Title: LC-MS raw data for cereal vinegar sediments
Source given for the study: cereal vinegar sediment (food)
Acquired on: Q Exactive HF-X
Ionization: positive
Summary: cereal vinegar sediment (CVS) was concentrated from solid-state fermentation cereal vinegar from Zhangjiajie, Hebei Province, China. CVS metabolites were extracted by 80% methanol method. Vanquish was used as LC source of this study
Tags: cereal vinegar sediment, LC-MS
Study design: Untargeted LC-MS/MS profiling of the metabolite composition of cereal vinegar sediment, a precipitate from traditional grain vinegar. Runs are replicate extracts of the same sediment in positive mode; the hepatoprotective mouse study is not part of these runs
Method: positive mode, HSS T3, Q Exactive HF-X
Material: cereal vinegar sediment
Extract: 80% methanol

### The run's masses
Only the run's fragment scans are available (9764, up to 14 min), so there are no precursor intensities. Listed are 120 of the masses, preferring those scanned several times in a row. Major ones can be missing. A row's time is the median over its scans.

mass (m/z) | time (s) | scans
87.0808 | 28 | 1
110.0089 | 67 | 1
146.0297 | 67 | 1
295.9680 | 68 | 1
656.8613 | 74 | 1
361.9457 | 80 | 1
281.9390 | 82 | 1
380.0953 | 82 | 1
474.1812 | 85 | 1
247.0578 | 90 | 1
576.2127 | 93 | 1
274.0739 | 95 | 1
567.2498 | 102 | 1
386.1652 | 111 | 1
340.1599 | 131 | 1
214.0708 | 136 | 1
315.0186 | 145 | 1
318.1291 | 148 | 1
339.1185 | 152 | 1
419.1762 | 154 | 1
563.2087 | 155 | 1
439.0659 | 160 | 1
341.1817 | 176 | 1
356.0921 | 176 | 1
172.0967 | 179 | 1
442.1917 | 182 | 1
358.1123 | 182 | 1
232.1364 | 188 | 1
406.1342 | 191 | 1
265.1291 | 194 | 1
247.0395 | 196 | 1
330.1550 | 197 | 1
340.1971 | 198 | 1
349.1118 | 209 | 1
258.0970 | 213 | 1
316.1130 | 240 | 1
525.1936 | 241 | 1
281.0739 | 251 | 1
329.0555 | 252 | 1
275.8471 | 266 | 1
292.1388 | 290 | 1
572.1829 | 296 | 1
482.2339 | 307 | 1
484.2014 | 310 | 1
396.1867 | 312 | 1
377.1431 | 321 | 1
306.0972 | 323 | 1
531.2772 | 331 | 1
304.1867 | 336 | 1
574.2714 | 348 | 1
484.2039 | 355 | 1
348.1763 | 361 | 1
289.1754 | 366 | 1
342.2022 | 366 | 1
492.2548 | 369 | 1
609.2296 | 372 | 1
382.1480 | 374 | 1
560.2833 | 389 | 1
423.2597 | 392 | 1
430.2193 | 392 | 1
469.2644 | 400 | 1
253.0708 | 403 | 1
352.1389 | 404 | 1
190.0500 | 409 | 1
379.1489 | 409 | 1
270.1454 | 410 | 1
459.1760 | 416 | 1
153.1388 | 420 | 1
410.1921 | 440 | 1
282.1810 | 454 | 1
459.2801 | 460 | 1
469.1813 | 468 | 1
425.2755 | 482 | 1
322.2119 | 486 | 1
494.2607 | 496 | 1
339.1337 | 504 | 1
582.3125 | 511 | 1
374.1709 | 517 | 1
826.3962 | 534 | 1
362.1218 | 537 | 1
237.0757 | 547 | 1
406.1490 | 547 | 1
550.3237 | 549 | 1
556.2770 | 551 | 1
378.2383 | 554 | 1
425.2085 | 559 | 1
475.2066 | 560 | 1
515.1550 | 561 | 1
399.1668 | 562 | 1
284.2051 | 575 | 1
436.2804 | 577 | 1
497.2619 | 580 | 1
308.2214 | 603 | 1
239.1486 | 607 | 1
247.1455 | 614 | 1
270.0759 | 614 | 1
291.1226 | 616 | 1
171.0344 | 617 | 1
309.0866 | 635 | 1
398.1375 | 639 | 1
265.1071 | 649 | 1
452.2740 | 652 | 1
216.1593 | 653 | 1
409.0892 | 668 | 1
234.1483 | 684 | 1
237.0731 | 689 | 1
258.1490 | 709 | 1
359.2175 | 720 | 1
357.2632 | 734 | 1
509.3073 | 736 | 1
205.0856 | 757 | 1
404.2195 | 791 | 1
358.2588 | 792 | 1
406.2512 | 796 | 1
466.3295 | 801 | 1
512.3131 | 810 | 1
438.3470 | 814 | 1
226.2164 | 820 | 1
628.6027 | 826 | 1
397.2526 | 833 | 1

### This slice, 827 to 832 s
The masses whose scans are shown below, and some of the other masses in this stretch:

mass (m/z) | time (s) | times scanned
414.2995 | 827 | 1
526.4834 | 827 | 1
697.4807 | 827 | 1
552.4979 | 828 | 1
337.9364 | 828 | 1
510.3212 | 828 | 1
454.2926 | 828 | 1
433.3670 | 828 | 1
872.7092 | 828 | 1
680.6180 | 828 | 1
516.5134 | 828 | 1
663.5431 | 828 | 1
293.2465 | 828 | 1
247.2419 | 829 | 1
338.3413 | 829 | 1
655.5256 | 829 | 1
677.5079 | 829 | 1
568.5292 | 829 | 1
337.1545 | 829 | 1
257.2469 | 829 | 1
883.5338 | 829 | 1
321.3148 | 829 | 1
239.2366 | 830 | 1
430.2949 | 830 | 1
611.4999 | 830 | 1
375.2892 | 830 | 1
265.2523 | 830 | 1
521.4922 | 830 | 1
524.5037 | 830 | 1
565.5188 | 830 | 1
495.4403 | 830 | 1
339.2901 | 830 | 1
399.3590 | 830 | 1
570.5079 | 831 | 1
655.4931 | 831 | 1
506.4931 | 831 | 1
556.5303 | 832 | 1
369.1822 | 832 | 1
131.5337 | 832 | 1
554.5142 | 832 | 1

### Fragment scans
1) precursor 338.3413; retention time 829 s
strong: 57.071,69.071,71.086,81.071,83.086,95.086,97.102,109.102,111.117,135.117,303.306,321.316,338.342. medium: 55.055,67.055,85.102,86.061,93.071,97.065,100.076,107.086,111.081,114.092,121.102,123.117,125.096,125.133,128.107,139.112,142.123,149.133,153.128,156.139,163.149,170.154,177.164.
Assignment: Composition C22H44NO+; not identified further. Likely class: Fatty Acyls.
Annotated peaks: 338.342 C22H44NO+ (precursor) | 321.316 C22H41O+ (loss of NH3) | 303.306 C22H39+ (loss of H2O + NH3) | 177.164 C13H21+ | 170.154 C10H20NO+ (loss of C12H24) | 163.149 C12H19+ | 156.139 C9H18NO+ (loss of C13H26) | 153.128 C10H17O+ (loss of C12H27N) | 149.133 C11H17+ | 142.123 C8H16NO+ (loss of C14H28) | 139.112 C9H15O+ (loss of C13H29N) | 135.117 C10H15+ | 128.107 C7H14NO+ | 125.133 C9H17+ | 125.096 C8H13O+ | 123.117 C9H15+ | 121.102 C9H13+ | 114.092 C6H12NO+ | 111.117 C8H15+ | 111.081 C7H11O+ | 109.102 C8H13+ | 107.086 C8H11+ | 100.076 C5H10NO+ | 97.102 C7H13+ | 97.065 C6H9O+ | 95.086 C7H11+ | 93.071 C7H9+ | 86.061 C4H8NO+ | 85.102 C6H13+ | 83.086 C6H11+ | 81.071 C6H9+ | 71.086 C5H11+ | 69.071 C5H9+ | 67.055 C5H7+ | 57.071 C4H9+ | 55.055 C4H7+

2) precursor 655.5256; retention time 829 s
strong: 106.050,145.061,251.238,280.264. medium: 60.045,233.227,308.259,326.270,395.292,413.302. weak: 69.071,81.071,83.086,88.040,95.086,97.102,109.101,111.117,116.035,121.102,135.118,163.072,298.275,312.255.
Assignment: Likely formula C37H70N2O7 ([M+H]+, ion C37H71N2O7+).
Annotated peaks: 413.302 C22H41N2O5+ | 395.292 C22H39N2O4+ | 326.270 C19H36NO3+ | 312.255 C18H34NO3+ | 308.259 C19H34NO2+ | 298.275 C18H36NO2+ | 280.264 C18H34NO+ | 251.238 C17H31O+ | 233.227 C17H29+ | 163.072 C5H11N2O4+ | 145.061 C5H9N2O3+ | 135.118 C10H15+ | 121.102 C9H13+ | 116.035 C4H6NO3+ | 111.117 C8H15+ | 109.101 C8H13+ | 106.050 C3H8NO3+ | 97.102 C7H13+ | 95.086 C7H11+ | 88.040 C3H6NO2+ | 83.086 C6H11+ | 81.071 C6H9+ | 69.071 C5H9+ | 60.045 C2H6NO+

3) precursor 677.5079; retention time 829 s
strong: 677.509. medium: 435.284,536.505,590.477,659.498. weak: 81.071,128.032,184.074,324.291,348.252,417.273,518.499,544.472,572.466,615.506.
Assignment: Appears at about the same time as scan 2, and together they fit one molecule, C37H70N2O7, as [M+H]+ there and [M+Na]+ here. Tentatively CC(C)CCCCCCCCCCCC(=O)OC(CCCCCCCCCCCC(C)C)CC(=O)NCC(=O)NC(CO)C(=O)O or a related isomer (C37H70N2O7, [M+Na]+).
Structure candidates for C37H70N2O7 [M+Na]+, most likely first: CC(C)CCCCCCCCCCCC(=O)OC(CCCCCCCCCCCC(C)C)CC(=O)NCC(=O)NC(CO)C(=O)O 0.41 | NAGlySer 15:0/17:0, CCCCCCCCCCCCCCC(=O)OC(CCCCCCCC)CCCCCCCC(=O)NCC(=O)NC(CO)C(=O)O 0.07 | CCCC(C)CCCCCCCCCC(CC(=O)NCC(=O)NC(CO)C(=O)O)OC(=O)CCCCCCCCCCCC(C)C 0.04 | something else 0.48
Annotated peaks: 677.509 C37H70N2NaO7+ (precursor) | 659.498 C37H68N2NaO6+ (loss of H2O) | 590.477 C34H65NNaO5+ (loss of C3H5NO2) | 572.466 C34H63NNaO4+ (loss of C3H7NO3) | 544.472 C33H63NNaO3+ (loss of C4H7NO4) | 435.284 C22H40N2NaO5+ | 417.273 C22H38N2NaO4+ | 348.252 C19H35NNaO3+ | 324.291 C20H38NO2+ | 128.032 C3H7NNaO3+ | 81.071 C6H9+

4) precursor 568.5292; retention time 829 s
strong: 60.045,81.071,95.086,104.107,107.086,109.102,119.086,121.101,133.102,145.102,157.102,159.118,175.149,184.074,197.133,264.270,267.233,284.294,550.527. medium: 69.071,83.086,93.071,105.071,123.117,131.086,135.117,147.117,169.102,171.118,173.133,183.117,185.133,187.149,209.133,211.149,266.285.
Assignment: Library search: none. No confident formula. Small ions: 173.133 C13H17+, 171.118 C13H15+, 169.102 C13H13+, 159.118 C12H15+, 157.102 C12H13+, 145.102 C11H13+, 135.117 C10H15+, 133.102 C10H13+, 131.086 C10H11+, 123.117 C9H15+, 121.101 C9H13+, 119.086 C9H11+, 109.102 C8H13+, 107.086 C8H11+, 105.071 C8H9+, 104.107 C5H14NO+, 95.086 C7H11+, 93.071 C7H9+, 83.086 C6H11+, 81.071 C6H9+, 60.045 C2H6NO+. Possible markers: 104.107 (choline).

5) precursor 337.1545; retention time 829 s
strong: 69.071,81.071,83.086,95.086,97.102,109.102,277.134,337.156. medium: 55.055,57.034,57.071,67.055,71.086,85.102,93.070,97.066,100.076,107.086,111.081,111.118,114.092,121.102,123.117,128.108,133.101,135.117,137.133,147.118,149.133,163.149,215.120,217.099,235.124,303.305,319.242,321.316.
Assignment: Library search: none. Tentative formulas, best first: C20H21N2O3+ 0.77. The first would be C20H20N2O3 as [M+H]+. Assuming C20H21N2O3+: fragments: 277.134 C18H17N2O+, 235.124 C16H15N2+, 147.118 C11H15+, 135.117 C10H15+, 133.101 C10H13+, 128.108 C7H14NO+, 123.117 C9H15+, 121.102 C9H13+, 114.092 C6H12NO+, 111.118 C8H15+, 111.081 C7H11O+, 109.102 C8H13+, 107.086 C8H11+, 100.076 C5H10NO+, 97.102 C7H13+, 97.066 C6H9O+, 95.086 C7H11+, 93.070 C7H9+, 85.102 C6H13+, 83.086 C6H11+, 81.071 C6H9+, 71.086 C5H11+, 69.071 C5H9+, 67.055 C5H7+, 57.071 C4H9+, 57.034 C3H5O+, 55.055 C4H7+. Mass differences fit C2H4O2 to 277.134.

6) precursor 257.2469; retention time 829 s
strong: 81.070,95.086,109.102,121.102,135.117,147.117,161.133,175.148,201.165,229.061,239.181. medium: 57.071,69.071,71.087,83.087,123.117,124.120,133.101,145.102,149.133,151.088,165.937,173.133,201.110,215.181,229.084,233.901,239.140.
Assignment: Tentative composition C16H33O2+.

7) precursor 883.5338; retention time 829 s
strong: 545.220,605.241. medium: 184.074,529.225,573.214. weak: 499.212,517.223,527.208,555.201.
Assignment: Tentatively C=CC1=C(C=O)c2cc3[nH]c(cc4nc(c5c6[nH]c(cc1n2)c(C)c6C(=O)C5C(=O)OC)C(CCC(=O)OCC=C(C)CCCC(C)CCCC(C)CCCC(C)C)C4C)c(C)c3C=C or a related isomer (C55H70N4O6, [M+H]+). Likely class: Tetrapyrroles and derivatives.
Annotated peaks: 605.241 C35H33N4O6+ | 573.214 C34H29N4O5+ | 545.220 C33H29N4O4+ | 529.225 C33H29N4O3+

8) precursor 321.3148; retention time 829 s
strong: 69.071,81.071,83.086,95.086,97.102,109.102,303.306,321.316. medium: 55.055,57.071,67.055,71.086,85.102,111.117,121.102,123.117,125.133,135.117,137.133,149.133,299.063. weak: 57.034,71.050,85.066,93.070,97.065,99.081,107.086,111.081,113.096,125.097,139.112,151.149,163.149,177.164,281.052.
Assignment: Likely formula C22H42O2 ([M+H-H2O]+, ion C22H41O+). Likely class: Fatty Acyls.
Annotated peaks: 321.316 C22H41O+ (precursor) | 303.306 C22H39+ (loss of H2O) | 177.164 C13H21+ (loss of C9H20O) | 163.149 C12H19+ (loss of C10H22O) | 151.149 C11H19+ (loss of C11H22O) | 149.133 C11H17+ (loss of C11H24O) | 139.112 C9H15O+ (loss of C13H26) | 137.133 C10H17+ (loss of C12H24O) | 135.117 C10H15+ (loss of C12H26O) | 125.133 C9H17+ (loss of C13H24O) | 125.097 C8H13O+ (loss of C14H28) | 123.117 C9H15+ (loss of C13H26O) | 121.102 C9H13+ | 113.096 C7H13O+ | 111.117 C8H15+ | 111.081 C7H11O+ | 109.102 C8H13+ | 107.086 C8H11+ | 99.081 C6H11O+ | 97.102 C7H13+ | 97.065 C6H9O+ | 95.086 C7H11+ | 93.070 C7H9+ | 85.102 C6H13+ | 85.066 C5H9O+ | 83.086 C6H11+ | 81.071 C6H9+ | 71.086 C5H11+ | 71.050 C4H7O+ | 69.071 C5H9+ | 67.055 C5H7+ | 57.071 C4H9+ | 57.034 C3H5O+ | 55.055 C4H7+

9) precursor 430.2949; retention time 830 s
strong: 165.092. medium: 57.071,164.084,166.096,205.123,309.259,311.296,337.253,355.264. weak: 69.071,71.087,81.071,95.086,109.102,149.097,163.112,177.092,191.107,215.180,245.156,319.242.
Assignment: Formula only (level 4): ion C26H40NO4+; adduct uncertain.
Annotated peaks: 355.264 C24H35O2+ (loss of C2H5NO2) | 337.253 C24H33O+ (loss of C2H7NO3) | 319.242 C24H31+ | 309.259 C23H33+ (loss of C3H7NO4) | 245.156 C16H21O2+ (loss of C10H19NO2) | 215.180 C16H23+ | 205.123 C13H17O2+ | 191.107 C12H15O2+ | 177.092 C11H13O2+ | 165.092 C10H13O2+ | 164.084 C10H12O2+• | 163.112 C11H15O+ | 149.097 C10H13O+ | 109.102 C8H13+ | 95.086 C7H11+ | 81.071 C6H9+ | 71.087 C5H11+ | 69.071 C5H9+ | 57.071 C4H9+

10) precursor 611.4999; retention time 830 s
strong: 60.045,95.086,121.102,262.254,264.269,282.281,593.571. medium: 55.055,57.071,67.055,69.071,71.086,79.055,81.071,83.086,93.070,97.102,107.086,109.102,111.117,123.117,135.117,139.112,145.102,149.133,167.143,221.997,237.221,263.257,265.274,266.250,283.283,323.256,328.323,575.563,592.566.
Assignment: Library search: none. No confident formula. Small ions: 149.133 C11H17+, 145.102 C11H13+, 135.117 C10H15+, 123.117 C9H15+, 121.102 C9H13+, 111.117 C8H15+, 109.102 C8H13+, 107.086 C8H11+, 97.102 C7H13+, 95.086 C7H11+, 93.070 C7H9+, 83.086 C6H11+, 81.071 C6H9+, 79.055 C6H7+, 71.086 C5H11+, 69.071 C5H9+, 60.045 C2H6NO+, 57.071 C4H9+.

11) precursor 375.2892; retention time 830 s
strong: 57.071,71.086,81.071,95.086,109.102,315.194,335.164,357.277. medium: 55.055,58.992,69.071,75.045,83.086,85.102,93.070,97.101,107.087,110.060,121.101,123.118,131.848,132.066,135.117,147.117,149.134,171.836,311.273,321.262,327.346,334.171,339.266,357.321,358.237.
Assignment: Composition C24H39O3+; not identified further.
Annotated peaks: 149.134 C11H17+ | 147.117 C11H15+ | 135.117 C10H15+ | 123.118 C9H15+ | 121.101 C9H13+ | 109.102 C8H13+ | 107.087 C8H11+ | 97.101 C7H13+ | 95.086 C7H11+ | 93.070 C7H9+ | 85.102 C6H13+ | 83.086 C6H11+ | 81.071 C6H9+ | 75.045 C3H7O2+ | 71.086 C5H11+ | 69.071 C5H9+ | 57.071 C4H9+ | 55.055 C4H7+

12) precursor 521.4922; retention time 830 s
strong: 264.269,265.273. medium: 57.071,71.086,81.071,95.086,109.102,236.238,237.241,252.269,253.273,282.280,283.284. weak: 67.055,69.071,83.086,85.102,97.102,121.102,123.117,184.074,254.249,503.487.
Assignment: Tentative composition C34H65O3+. Another ion of the same compound would help confirm this. Some main peaks are unassigned, so the spectrum may be mixed.

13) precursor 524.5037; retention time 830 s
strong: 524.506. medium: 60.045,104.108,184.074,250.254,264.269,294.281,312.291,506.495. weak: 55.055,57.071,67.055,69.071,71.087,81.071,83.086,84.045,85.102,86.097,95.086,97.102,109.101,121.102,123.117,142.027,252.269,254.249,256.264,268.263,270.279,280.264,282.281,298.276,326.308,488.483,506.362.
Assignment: Fragments are those of a ceramide. Mass fits Cer 33:1;O2, C33H65NO3, as [M+H]+. Sum composition; the individual chains are not resolved.
Annotated peaks: 524.506 C33H66NO3+ (precursor) | 506.495 C33H64NO2+ (loss of H2O) | 326.308 C20H40NO2+ (loss of C13H26O) | 312.291 C19H38NO2+ | 298.276 C18H36NO2+ | 294.281 C19H36NO+ | 280.264 C18H34NO+ | 264.269 C18H34N+ | 256.264 C16H34NO+ | 254.249 C16H32NO+ | 252.269 C17H34N+ | 250.254 C17H32N+ | 123.117 C9H15+ | 121.102 C9H13+ | 109.101 C8H13+ | 97.102 C7H13+ | 95.086 C7H11+ | 85.102 C6H13+ | 84.045 C4H6NO+ | 83.086 C6H11+ | 81.071 C6H9+ | 71.087 C5H11+ | 69.071 C5H9+ | 67.055 C5H7+ | 60.045 C2H6NO+ | 57.071 C4H9+ | 55.055 C4H7+

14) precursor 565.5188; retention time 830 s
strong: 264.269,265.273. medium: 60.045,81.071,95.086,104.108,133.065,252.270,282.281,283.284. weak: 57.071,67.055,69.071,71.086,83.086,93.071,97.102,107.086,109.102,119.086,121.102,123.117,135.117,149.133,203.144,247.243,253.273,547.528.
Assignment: Tentative composition C36H69O4+. Some main peaks are unassigned, so the spectrum may be mixed.

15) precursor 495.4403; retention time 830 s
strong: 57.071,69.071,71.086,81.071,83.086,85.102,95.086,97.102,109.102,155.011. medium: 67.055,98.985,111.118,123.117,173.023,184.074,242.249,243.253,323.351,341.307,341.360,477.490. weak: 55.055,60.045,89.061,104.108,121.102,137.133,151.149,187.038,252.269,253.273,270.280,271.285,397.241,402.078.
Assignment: Composition C31H59O4+; not identified further.
Annotated peaks: 341.307 C21H41O3+ (loss of C10H18O) | 151.149 C11H19+ | 137.133 C10H17+ | 123.117 C9H15+ | 121.102 C9H13+ | 111.118 C8H15+ | 109.102 C8H13+ | 97.102 C7H13+ | 95.086 C7H11+ | 85.102 C6H13+ | 83.086 C6H11+ | 81.071 C6H9+ | 71.086 C5H11+ | 69.071 C5H9+ | 67.055 C5H7+ | 57.071 C4H9+ | 55.055 C4H7+

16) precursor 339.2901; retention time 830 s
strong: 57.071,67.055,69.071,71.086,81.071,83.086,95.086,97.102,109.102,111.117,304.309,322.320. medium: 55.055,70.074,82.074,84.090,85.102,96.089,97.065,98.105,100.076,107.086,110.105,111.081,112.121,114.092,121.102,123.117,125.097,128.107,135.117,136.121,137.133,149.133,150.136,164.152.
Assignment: A weak lead: MG 18:1, C21H40O4, [M+H-H2O]+. A better scan would help confirm this.
Annotated peaks: 149.133 C11H17+ (loss of C10H22O3) | 137.133 C10H17+ | 135.117 C10H15+ | 125.097 C8H13O+ | 123.117 C9H15+ | 121.102 C9H13+ | 111.117 C8H15+ | 111.081 C7H11O+ | 109.102 C8H13+ | 107.086 C8H11+ | 97.102 C7H13+ | 97.065 C6H9O+ | 95.086 C7H11+ | 85.102 C6H13+ | 83.086 C6H11+ | 81.071 C6H9+ | 71.086 C5H11+ | 69.071 C5H9+ | 67.055 C5H7+ | 57.071 C4H9+ | 55.055 C4H7+

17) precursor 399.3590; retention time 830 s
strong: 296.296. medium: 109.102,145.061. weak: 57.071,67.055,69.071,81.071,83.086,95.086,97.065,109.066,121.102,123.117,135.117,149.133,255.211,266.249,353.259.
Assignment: Tentatively pendecamaine, CCCCCCCCCCCCCCCC(=O)NCCC[N+](C)(C)CC(=O)[O-] or a related isomer (C23H46N2O3, [M+H]+). A better scan would help confirm this.
Annotated peaks: 296.296 C19H38NO+ (loss of C4H9NO2) | 266.249 C17H32NO+ (loss of C6H15NO2) | 149.133 C11H17+ | 145.061 C5H9N2O3+ | 135.117 C10H15+ | 123.117 C9H15+ | 121.102 C9H13+ | 109.102 C8H13+ | 109.066 C7H9O+ | 97.065 C6H9O+ | 95.086 C7H11+ | 83.086 C6H11+ | 81.071 C6H9+ | 69.071 C5H9+ | 67.055 C5H7+ | 57.071 C4H9+

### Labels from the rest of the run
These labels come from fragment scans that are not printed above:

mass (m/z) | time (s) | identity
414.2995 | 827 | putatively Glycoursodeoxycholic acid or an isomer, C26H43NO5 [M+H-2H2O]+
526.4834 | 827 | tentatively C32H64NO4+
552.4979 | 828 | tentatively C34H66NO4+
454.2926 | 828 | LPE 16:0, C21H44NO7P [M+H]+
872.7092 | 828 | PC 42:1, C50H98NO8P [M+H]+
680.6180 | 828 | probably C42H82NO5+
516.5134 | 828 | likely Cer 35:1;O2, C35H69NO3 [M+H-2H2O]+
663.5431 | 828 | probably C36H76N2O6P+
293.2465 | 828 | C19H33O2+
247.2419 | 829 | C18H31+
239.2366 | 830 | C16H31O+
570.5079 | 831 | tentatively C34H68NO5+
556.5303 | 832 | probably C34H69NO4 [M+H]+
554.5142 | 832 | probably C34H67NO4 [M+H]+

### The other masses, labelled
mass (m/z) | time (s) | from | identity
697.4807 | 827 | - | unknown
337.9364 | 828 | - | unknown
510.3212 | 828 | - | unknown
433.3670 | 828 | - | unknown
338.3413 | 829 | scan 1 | C22H44NO+
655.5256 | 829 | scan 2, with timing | probably [M+H]+ of the molecule that gives 677.5079 (C37H70N2O7)
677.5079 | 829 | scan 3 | tentatively CC(C)CCCCCCCCCCCC(=O)OC(CCCCCCCCCCCC(C)C)CC(=O)NCC(=O)NC(CO)C(=O)O or an isomer, C37H70N2O7 [M+Na]+
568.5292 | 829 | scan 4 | unknown
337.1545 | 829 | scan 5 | unknown
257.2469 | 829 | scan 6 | tentatively C16H33O2+
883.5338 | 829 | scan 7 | tentatively C=CC1=C(C=O)c2cc3[nH]c(cc4nc(c5c6[nH]c(cc1n2)c(C)c6C(=O)C5C(=O)OC)C(CCC(=O)OCC=C(C)CCCC(C)CCCC(C)CCCC(C)C)C4C)c(C)c3C=C or an isomer, C55H70N4O6 [M+H]+
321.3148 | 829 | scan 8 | probably C22H42O2 [M+H-H2O]+
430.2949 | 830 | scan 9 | C26H40NO4+
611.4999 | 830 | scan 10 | unknown
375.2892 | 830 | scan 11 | C24H39O3+
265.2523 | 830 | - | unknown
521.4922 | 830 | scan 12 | tentatively C34H65O3+ (the spectrum may be mixed)
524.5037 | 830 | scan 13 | Cer 33:1;O2, C33H65NO3 [M+H]+
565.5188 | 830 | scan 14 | tentatively C36H69O4+ (the spectrum may be mixed)
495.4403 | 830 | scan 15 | C31H59O4+
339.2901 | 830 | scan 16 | tentatively MG 18:1, C21H40O4 [M+H-H2O]+
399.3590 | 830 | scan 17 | tentatively pendecamaine or an isomer, C23H46N2O3 [M+H]+, usually a lab contaminant
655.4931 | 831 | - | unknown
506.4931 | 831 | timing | probably [M+H-H2O]+ of the molecule that gives 524.5037 (Cer 33:1;O2)
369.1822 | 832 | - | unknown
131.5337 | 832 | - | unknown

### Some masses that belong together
- At 829 s, 2 masses probably come from one molecule, tentatively CC(C)CCCCCCCCCCCC(=O)OC(CCCCCCCCCCCC(C)C)CC(=O)NCC(=O)NC(CO)C(=O)O or an isomer (C37H70N2O7): 677.5079 [M+Na]+ and 655.5256 [M+H]+.
- At 830 s, 2 masses probably come from one molecule, Cer 33:1;O2 (C33H65NO3): 524.5037 [M+H]+ and 506.4931 [M+H-H2O]+.